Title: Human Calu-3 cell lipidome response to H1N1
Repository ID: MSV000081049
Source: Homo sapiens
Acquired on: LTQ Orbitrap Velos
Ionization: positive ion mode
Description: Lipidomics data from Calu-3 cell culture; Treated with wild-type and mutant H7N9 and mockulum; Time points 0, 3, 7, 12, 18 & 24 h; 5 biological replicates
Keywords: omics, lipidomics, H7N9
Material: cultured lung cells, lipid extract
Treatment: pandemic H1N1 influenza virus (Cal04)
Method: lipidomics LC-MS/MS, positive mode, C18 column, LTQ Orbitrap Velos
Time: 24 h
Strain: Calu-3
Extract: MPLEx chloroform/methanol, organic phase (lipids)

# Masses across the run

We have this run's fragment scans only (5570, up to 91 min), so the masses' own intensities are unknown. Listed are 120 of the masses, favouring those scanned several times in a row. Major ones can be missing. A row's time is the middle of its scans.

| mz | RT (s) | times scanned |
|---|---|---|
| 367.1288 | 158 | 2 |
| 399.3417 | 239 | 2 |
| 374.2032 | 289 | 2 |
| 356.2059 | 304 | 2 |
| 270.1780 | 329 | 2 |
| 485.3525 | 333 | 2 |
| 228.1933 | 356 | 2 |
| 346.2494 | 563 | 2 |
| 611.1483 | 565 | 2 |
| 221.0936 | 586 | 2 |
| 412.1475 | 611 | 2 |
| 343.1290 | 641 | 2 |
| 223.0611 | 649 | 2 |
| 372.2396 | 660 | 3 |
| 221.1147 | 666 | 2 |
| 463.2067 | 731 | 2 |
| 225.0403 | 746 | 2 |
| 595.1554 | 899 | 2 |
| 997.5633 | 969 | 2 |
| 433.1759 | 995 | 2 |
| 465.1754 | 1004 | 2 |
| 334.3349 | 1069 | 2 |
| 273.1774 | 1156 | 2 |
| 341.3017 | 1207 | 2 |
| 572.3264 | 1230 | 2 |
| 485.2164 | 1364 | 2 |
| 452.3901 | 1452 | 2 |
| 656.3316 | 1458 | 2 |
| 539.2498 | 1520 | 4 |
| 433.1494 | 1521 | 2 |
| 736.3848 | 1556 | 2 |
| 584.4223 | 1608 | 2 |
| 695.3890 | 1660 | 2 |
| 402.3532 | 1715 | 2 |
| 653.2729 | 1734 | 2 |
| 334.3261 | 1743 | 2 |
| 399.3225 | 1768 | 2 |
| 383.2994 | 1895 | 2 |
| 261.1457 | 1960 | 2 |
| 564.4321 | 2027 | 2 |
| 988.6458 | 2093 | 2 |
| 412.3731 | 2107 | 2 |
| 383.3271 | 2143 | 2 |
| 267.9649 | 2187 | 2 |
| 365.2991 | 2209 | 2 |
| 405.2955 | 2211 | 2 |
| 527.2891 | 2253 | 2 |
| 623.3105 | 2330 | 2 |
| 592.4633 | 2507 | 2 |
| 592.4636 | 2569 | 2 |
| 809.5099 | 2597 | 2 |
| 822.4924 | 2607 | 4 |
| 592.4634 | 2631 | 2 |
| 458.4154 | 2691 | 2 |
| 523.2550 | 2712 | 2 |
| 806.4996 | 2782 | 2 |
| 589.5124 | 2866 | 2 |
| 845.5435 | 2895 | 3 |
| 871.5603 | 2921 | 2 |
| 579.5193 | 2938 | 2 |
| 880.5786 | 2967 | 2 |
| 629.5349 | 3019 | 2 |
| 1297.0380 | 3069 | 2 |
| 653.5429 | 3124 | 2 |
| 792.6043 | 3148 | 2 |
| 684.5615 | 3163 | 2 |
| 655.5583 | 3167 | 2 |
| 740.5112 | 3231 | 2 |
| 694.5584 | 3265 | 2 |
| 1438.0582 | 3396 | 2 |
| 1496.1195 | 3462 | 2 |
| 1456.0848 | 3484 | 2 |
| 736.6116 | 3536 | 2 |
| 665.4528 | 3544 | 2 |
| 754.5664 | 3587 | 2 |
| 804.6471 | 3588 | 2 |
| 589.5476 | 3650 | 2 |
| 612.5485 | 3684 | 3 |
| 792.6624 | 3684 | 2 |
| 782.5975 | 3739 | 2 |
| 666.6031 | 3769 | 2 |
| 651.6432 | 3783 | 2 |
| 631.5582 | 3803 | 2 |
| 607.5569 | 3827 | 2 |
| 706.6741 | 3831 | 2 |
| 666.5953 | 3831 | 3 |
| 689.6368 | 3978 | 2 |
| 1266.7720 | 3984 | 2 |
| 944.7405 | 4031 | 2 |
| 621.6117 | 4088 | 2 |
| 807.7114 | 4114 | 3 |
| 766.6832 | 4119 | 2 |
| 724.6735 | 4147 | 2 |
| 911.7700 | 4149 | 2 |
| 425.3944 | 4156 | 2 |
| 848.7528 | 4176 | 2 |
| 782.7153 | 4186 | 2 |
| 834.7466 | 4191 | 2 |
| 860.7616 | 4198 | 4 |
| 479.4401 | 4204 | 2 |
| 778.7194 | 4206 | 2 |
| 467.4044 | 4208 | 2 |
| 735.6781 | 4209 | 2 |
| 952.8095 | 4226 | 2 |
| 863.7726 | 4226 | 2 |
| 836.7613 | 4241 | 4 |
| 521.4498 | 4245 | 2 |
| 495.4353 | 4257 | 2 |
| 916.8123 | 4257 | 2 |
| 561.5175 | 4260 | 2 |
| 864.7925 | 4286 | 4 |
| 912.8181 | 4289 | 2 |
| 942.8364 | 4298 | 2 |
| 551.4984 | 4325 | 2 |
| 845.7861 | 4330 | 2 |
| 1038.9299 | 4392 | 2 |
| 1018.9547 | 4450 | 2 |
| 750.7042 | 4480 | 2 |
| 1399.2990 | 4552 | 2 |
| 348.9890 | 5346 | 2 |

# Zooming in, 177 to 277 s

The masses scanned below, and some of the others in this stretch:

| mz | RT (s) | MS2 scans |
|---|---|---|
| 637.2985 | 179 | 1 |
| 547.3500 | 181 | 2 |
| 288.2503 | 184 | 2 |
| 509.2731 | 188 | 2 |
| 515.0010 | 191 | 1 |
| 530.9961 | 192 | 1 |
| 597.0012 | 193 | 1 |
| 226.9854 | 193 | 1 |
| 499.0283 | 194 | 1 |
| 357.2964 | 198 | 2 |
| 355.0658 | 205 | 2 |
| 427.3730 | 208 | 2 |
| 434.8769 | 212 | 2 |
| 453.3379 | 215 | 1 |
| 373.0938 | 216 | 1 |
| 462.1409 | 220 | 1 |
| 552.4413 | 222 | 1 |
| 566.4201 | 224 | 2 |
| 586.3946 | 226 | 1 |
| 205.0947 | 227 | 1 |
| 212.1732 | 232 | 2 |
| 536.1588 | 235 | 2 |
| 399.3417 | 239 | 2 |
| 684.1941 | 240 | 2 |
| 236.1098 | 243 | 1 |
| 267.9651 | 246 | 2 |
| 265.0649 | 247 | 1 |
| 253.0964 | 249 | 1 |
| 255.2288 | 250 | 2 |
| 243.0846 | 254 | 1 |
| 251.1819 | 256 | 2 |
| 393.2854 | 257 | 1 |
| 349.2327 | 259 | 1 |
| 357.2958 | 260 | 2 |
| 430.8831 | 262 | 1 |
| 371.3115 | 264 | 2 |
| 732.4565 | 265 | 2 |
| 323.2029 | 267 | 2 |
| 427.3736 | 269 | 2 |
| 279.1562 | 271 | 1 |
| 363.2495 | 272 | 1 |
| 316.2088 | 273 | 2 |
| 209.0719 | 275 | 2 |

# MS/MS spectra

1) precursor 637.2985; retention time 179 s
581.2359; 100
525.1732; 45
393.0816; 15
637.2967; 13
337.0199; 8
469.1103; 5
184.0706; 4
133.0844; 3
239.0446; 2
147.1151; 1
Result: [M+H]+ of C33H50O8P2; best candidate, uncertain: CC(C)(C)c1ccc(OP2(=O)OCC3(CO2)COP(=O)(Oc2ccc(C(C)(C)C)cc2C(C)(C)C)OC3)c(C(C)(C)C)c1. This scan alone may not settle the call.
Chance of each structure for C33H50O8P2 [M+H]+:
  59% CC(C)(C)c1ccc(OP2(=O)OCC3(CO2)COP(=O)(Oc2ccc(C(C)(C)C)cc2C(C)(C)C)OC3)c(C(C)(C)C)c1
  41% something else
Annotated peaks:
  m/z 337.0199 C11H15O8P2+
  m/z 393.0816 C15H23O8P2+
  m/z 525.1732 C25H35O8P2+ loss of C8H16
  m/z 581.2359 C29H43O8P2+ loss of C4H8
  m/z 637.2967 C33H51O8P2+ precursor

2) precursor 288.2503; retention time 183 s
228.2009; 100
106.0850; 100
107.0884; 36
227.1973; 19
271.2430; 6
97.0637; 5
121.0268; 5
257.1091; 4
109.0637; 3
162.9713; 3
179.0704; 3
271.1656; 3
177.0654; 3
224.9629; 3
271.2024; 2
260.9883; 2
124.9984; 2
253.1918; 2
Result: The ion is C16H34NO3+. Some main peaks are unassigned, so the spectrum may be mixed.

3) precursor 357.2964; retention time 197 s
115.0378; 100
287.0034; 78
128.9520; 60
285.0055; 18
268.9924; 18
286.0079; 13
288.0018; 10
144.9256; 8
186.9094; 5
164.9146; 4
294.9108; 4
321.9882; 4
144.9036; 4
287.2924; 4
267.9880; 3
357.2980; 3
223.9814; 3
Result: Best ion formula, uncertain: C21H41O4+. This scan alone may not settle the call.

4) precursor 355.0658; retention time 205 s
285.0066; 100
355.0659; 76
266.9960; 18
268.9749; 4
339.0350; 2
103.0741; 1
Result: Reads as siloxane background ion.

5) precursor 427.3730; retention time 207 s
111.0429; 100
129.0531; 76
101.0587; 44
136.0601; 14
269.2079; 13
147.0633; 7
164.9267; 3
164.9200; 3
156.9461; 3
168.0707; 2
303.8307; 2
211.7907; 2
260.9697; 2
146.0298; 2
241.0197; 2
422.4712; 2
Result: C26H51O4+; most likely C26H50O4 as [M+H]+. No structure assigned.
Chance of each structure for C26H50O4 [M+H]+:
  21% bis(8-methylnonyl) hexanedioate, CC(C)CCCCCCCOC(=O)CCCCC(=O)OCCCCCCCC(C)C
  8% didecyl hexanedioate, CCCCCCCCCCOC(=O)CCCCC(=O)OCCCCCCCCCC
  3% bis(5-methyl-2-propan-2-ylhexyl) hexanedioate, CC(C)CCC(COC(=O)CCCCC(=O)OCC(CCC(C)C)C(C)C)C(C)C
  68% something else
Annotated peaks:
  m/z 101.0587 C5H9O2+
  m/z 111.0429 C6H7O2+
  m/z 129.0531 C6H9O3+
  m/z 147.0633 C6H11O4+
  m/z 269.2079 C16H29O3+ loss of C10H22O

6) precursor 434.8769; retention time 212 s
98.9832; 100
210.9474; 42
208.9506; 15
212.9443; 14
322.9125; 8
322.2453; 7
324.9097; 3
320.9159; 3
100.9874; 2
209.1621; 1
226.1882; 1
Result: Reads as inorganic or metal-containing ion.

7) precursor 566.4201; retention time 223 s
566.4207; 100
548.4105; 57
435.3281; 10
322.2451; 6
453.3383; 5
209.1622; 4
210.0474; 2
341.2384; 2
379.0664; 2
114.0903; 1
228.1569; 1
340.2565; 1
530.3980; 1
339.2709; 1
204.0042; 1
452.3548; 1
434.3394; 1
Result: [M+H]+ of C30H55N5O5; best candidate, uncertain: O=C1CCCCCNC(=O)CCCCCNC(=O)CCCCCNC(=O)CCCCCNC(=O)CCCCCN1.
Chance of each structure for C30H55N5O5 [M+H]+:
  52% O=C1CCCCCNC(=O)CCCCCNC(=O)CCCCCNC(=O)CCCCCNC(=O)CCCCCN1
  48% something else
Annotated peaks:
  m/z 209.1622 C12H21N2O+
  m/z 322.2451 C18H32N3O2+
  m/z 435.3281 C24H43N4O3+ loss of C6H13NO2
  m/z 453.3383 C24H45N4O4+ loss of C6H11NO
  m/z 548.4105 C30H54N5O4+ loss of H2O
  m/z 566.4207 C30H56N5O5+ precursor

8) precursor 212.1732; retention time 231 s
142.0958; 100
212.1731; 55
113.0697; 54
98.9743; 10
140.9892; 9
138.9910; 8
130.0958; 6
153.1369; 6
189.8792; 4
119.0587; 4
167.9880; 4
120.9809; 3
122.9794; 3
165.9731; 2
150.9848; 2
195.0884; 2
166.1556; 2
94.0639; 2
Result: Small ions: 153.1369 C9H17N2+, 142.0958 C6H12N3O+, 130.0958 C5H12N3O+, 113.0697 C5H9N2O+. Formula: undetermined. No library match.

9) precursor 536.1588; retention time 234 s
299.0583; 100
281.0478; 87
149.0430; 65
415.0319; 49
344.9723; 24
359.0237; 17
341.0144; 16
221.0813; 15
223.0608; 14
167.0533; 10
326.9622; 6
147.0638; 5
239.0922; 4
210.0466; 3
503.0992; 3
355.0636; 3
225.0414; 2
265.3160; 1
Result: Small ions: 149.0430 C5H9O5+, 147.0638 C6H11O4+. Formula: undetermined. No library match.

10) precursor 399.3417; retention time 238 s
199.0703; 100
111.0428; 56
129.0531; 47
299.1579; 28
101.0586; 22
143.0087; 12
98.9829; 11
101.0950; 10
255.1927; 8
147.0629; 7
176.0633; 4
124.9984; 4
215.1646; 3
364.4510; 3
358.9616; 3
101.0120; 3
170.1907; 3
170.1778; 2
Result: C24H47O4+; most likely C24H46O4 as [M+H]+. No structure assigned. Some main peaks are unassigned, so the spectrum may be mixed.

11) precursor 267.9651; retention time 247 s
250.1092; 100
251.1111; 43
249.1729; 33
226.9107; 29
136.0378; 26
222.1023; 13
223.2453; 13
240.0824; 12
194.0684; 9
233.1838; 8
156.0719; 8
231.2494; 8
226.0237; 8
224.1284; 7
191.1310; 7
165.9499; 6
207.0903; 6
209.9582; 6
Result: Reads as inorganic or metal-containing ion. This scan alone may not settle the call.

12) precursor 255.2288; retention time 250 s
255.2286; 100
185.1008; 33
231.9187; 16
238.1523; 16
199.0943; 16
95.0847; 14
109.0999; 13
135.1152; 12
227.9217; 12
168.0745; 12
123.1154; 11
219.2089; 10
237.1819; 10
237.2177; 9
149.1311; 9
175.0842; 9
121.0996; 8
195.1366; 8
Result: Losses from the precursor: H2O to 237.2177, 2 H2O to 219.2089. Small ions: 123.1154 C9H15+, 109.0999 C8H13+. Formula: undetermined. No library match.

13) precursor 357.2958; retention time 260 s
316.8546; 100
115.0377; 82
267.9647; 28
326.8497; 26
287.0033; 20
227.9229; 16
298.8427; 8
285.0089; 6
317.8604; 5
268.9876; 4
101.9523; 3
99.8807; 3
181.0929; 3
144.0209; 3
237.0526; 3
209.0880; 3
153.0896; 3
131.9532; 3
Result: Best ion formula, uncertain: C21H41O4+. Some main peaks are unassigned, so the spectrum may be mixed.

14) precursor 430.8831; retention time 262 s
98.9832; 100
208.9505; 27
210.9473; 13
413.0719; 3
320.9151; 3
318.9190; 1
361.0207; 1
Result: Reads as inorganic or metal-containing ion.

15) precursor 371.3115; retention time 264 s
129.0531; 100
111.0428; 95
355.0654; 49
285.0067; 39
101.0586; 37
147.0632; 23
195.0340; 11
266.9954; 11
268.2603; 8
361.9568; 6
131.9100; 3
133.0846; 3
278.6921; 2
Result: C22H43O4+; most likely C22H42O4 as [M+H]+. No structure assigned. Likely class: Fatty Acyls.
Annotated peaks:
  m/z 101.0586 C5H9O2+
  m/z 111.0428 C6H7O2+
  m/z 129.0531 C6H9O3+
  m/z 147.0632 C6H11O4+

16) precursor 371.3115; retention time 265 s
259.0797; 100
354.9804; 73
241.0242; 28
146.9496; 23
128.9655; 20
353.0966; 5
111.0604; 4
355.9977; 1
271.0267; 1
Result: The ion is C22H43O4+. This scan alone may not settle the call. Some main peaks are unassigned, so the spectrum may be mixed.

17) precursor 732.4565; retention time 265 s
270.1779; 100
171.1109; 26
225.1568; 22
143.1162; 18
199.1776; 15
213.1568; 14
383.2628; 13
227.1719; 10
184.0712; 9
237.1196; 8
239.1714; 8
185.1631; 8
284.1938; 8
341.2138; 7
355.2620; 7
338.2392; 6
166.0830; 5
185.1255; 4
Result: C37H62N7O8+; most likely C37H61N7O8 as [M+H]+. No structure assigned.
Annotated peaks:
  m/z 143.1162 C7H15N2O+
  m/z 171.1109 C8H15N2O2+
  m/z 185.1255 C9H17N2O2+
  m/z 185.1631 C10H21N2O+
  m/z 199.1776 C11H23N2O+
  m/z 213.1568 C11H21N2O2+
  m/z 225.1568 C12H21N2O2+
  m/z 270.1779 C13H24N3O3+
  m/z 284.1938 C14H26N3O3+
  m/z 338.2392 C18H32N3O3+
  m/z 355.2620 C13H35N6O5+

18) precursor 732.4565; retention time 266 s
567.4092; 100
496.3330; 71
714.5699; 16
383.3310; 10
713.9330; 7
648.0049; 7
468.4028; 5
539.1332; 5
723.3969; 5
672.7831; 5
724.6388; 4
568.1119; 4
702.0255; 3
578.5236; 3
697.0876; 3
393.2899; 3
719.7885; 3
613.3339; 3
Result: C37H62N7O8+; most likely C37H61N7O8 as [M+H]+. No structure assigned. This scan alone may not settle the call.

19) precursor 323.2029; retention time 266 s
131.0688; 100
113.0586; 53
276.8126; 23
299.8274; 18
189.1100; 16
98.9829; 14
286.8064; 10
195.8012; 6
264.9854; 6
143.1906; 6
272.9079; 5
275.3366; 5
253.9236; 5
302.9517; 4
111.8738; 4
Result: Small ions: 113.0586 C6H9O2+. Ranked ion formulas (unconfirmed): C15H31O7+, score 0.14. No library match.

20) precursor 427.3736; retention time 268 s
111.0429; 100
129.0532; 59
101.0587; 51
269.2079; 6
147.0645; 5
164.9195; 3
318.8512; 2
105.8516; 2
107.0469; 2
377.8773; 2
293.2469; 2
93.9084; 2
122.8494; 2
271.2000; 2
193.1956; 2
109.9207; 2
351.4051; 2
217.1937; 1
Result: C26H51O4+; most likely C26H50O4 as [M+H]+. No structure assigned. Likely class: Fatty Acyls.
Chance of each structure for C26H50O4 [M+H]+:
  21% bis(8-methylnonyl) hexanedioate, CC(C)CCCCCCCOC(=O)CCCCC(=O)OCCCCCCCC(C)C
  8% didecyl hexanedioate, CCCCCCCCCCOC(=O)CCCCC(=O)OCCCCCCCCCC
  3% bis(5-methyl-2-propan-2-ylhexyl) hexanedioate, CC(C)CCC(COC(=O)CCCCC(=O)OCC(CCC(C)C)C(C)C)C(C)C
  68% something else
Annotated peaks:
  m/z 101.0587 C5H9O2+
  m/z 111.0429 C6H7O2+
  m/z 129.0532 C6H9O3+
  m/z 147.0645 C6H11O4+
  m/z 269.2079 C16H29O3+ loss of C10H22O

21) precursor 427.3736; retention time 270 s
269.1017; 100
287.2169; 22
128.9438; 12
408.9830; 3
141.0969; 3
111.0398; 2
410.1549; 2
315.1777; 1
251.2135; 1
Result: The ion is C26H51O4+. This scan alone may not settle the call. Some main peaks are unassigned, so the spectrum may be mixed.

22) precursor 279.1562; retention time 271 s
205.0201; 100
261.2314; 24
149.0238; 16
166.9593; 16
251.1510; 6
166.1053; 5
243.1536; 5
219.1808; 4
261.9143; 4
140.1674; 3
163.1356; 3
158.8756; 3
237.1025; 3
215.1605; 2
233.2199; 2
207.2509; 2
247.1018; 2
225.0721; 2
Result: The ion is C16H23O4+. This scan alone may not settle the call. Some main peaks are unassigned, so the spectrum may be mixed.

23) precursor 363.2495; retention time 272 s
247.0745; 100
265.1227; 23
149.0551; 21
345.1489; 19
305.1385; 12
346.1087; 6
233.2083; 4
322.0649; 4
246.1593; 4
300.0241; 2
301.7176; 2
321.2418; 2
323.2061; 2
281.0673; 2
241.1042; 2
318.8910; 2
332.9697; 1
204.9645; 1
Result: The ion is C22H35O4+. This scan alone may not settle the call. Some main peaks are unassigned, so the spectrum may be mixed.

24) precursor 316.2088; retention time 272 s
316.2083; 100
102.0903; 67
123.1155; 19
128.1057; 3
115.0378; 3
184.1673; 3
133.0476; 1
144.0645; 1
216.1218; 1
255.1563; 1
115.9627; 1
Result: C16H30NO5+; most likely C16H29NO5 as [M+H]+. No structure assigned.
Chance of each structure for C16H29NO5 [M+H]+:
  11% COC(=O)CCC(=O)OCCN1C(C)(C)CC(O)CC1(C)C
  3% CC1(C)CC(OC(=O)CCCC(=O)O)CC(C)(C)N1CCO (in silico)
  3% COC(=O)CCC(=O)OC1CC(C)(C)N(CCO)C(C)(C)C1 (in silico)
  83% something else
Annotated peaks:
  m/z 102.0903 C5H12NO+
  m/z 123.1155 C9H15+ loss of C7H15NO5
  m/z 128.1057 C7H14NO+ loss of C9H16O4
  m/z 316.2083 C16H30NO5+ precursor

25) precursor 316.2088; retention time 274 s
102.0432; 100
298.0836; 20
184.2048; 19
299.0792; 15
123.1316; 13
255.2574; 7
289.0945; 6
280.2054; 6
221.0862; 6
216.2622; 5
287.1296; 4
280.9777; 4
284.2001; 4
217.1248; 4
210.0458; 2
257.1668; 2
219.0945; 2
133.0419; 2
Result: The ion is C16H30NO5+. This scan alone may not settle the call. Some main peaks are unassigned, so the spectrum may be mixed.

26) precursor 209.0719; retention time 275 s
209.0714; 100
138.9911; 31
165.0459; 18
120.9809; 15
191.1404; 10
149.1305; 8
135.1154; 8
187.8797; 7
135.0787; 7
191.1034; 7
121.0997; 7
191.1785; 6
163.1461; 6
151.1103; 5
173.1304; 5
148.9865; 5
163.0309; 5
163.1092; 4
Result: Losses from the precursor: C2H6O to 163.0309. Small ions: 135.0787 C9H11O+, 121.0997 C9H13+. Formula: undetermined. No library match.

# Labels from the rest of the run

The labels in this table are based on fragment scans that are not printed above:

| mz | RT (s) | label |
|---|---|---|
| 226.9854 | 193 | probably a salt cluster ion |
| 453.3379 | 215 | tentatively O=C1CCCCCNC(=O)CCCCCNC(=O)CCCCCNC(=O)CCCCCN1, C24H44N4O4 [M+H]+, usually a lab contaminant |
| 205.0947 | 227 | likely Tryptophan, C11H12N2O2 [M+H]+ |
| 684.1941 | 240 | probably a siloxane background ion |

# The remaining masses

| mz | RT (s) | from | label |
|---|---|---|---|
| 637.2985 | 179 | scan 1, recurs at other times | tentatively CC(C)(C)c1ccc(OP2(=O)OCC3(CO2)COP(=O)(Oc2ccc(C(C)(C)C)cc2C(C)(C)C)OC3)c(C(C)(C)C)c1, C33H50O8P2 [M+H]+, usually a lab contaminant (perhaps background, or a peak's tail) |
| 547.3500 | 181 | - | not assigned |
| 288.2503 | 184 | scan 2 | probably C16H34NO3+ (the spectrum may be mixed) |
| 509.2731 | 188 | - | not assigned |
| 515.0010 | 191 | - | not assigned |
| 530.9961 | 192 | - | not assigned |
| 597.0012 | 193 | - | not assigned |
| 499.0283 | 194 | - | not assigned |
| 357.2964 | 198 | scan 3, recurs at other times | tentatively C21H41O4+ (perhaps background, or a peak's tail) |
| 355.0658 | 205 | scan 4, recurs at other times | probably a siloxane background ion (perhaps background, or a peak's tail) |
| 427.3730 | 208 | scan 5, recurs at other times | probably C26H50O4 [M+H]+ (perhaps background, or a peak's tail) |
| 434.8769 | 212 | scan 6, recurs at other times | probably an inorganic or metal-containing ion (perhaps background, or a peak's tail) |
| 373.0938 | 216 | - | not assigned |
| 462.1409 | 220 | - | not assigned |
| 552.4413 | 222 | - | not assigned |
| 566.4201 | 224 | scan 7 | tentatively O=C1CCCCCNC(=O)CCCCCNC(=O)CCCCCNC(=O)CCCCCNC(=O)CCCCCN1, C30H55N5O5 [M+H]+, usually a lab contaminant |
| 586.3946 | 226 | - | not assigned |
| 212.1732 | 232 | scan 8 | not assigned |
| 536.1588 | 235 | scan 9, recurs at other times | not assigned (perhaps background, or a peak's tail) |
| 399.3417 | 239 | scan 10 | probably C24H46O4 [M+H]+ (the spectrum may be mixed) |
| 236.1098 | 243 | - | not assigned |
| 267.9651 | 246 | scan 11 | probably an inorganic or metal-containing ion |
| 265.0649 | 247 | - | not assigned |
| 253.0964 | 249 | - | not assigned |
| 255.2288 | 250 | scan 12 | not assigned |
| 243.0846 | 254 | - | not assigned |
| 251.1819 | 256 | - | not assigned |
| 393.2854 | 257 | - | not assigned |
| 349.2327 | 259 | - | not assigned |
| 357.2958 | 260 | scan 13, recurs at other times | tentatively C21H41O4+ (the spectrum may be mixed) (perhaps background, or a peak's tail) |
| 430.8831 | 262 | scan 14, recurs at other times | probably an inorganic or metal-containing ion (perhaps background, or a peak's tail) |
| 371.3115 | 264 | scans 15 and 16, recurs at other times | probably C22H42O4 [M+H]+ (perhaps background, or a peak's tail) |
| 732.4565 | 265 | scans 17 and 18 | probably C37H61N7O8 [M+H]+ |
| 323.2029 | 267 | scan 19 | not assigned |
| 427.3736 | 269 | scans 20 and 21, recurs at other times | probably C26H50O4 [M+H]+ (perhaps background, or a peak's tail) |
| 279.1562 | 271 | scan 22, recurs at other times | probably C16H23O4+ (the spectrum may be mixed) (perhaps background, or a peak's tail) |
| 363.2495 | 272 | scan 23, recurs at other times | probably C22H35O4+ (the spectrum may be mixed) (perhaps background, or a peak's tail) |
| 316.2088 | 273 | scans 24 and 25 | probably C16H29NO5 [M+H]+ |
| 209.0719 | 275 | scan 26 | not assigned |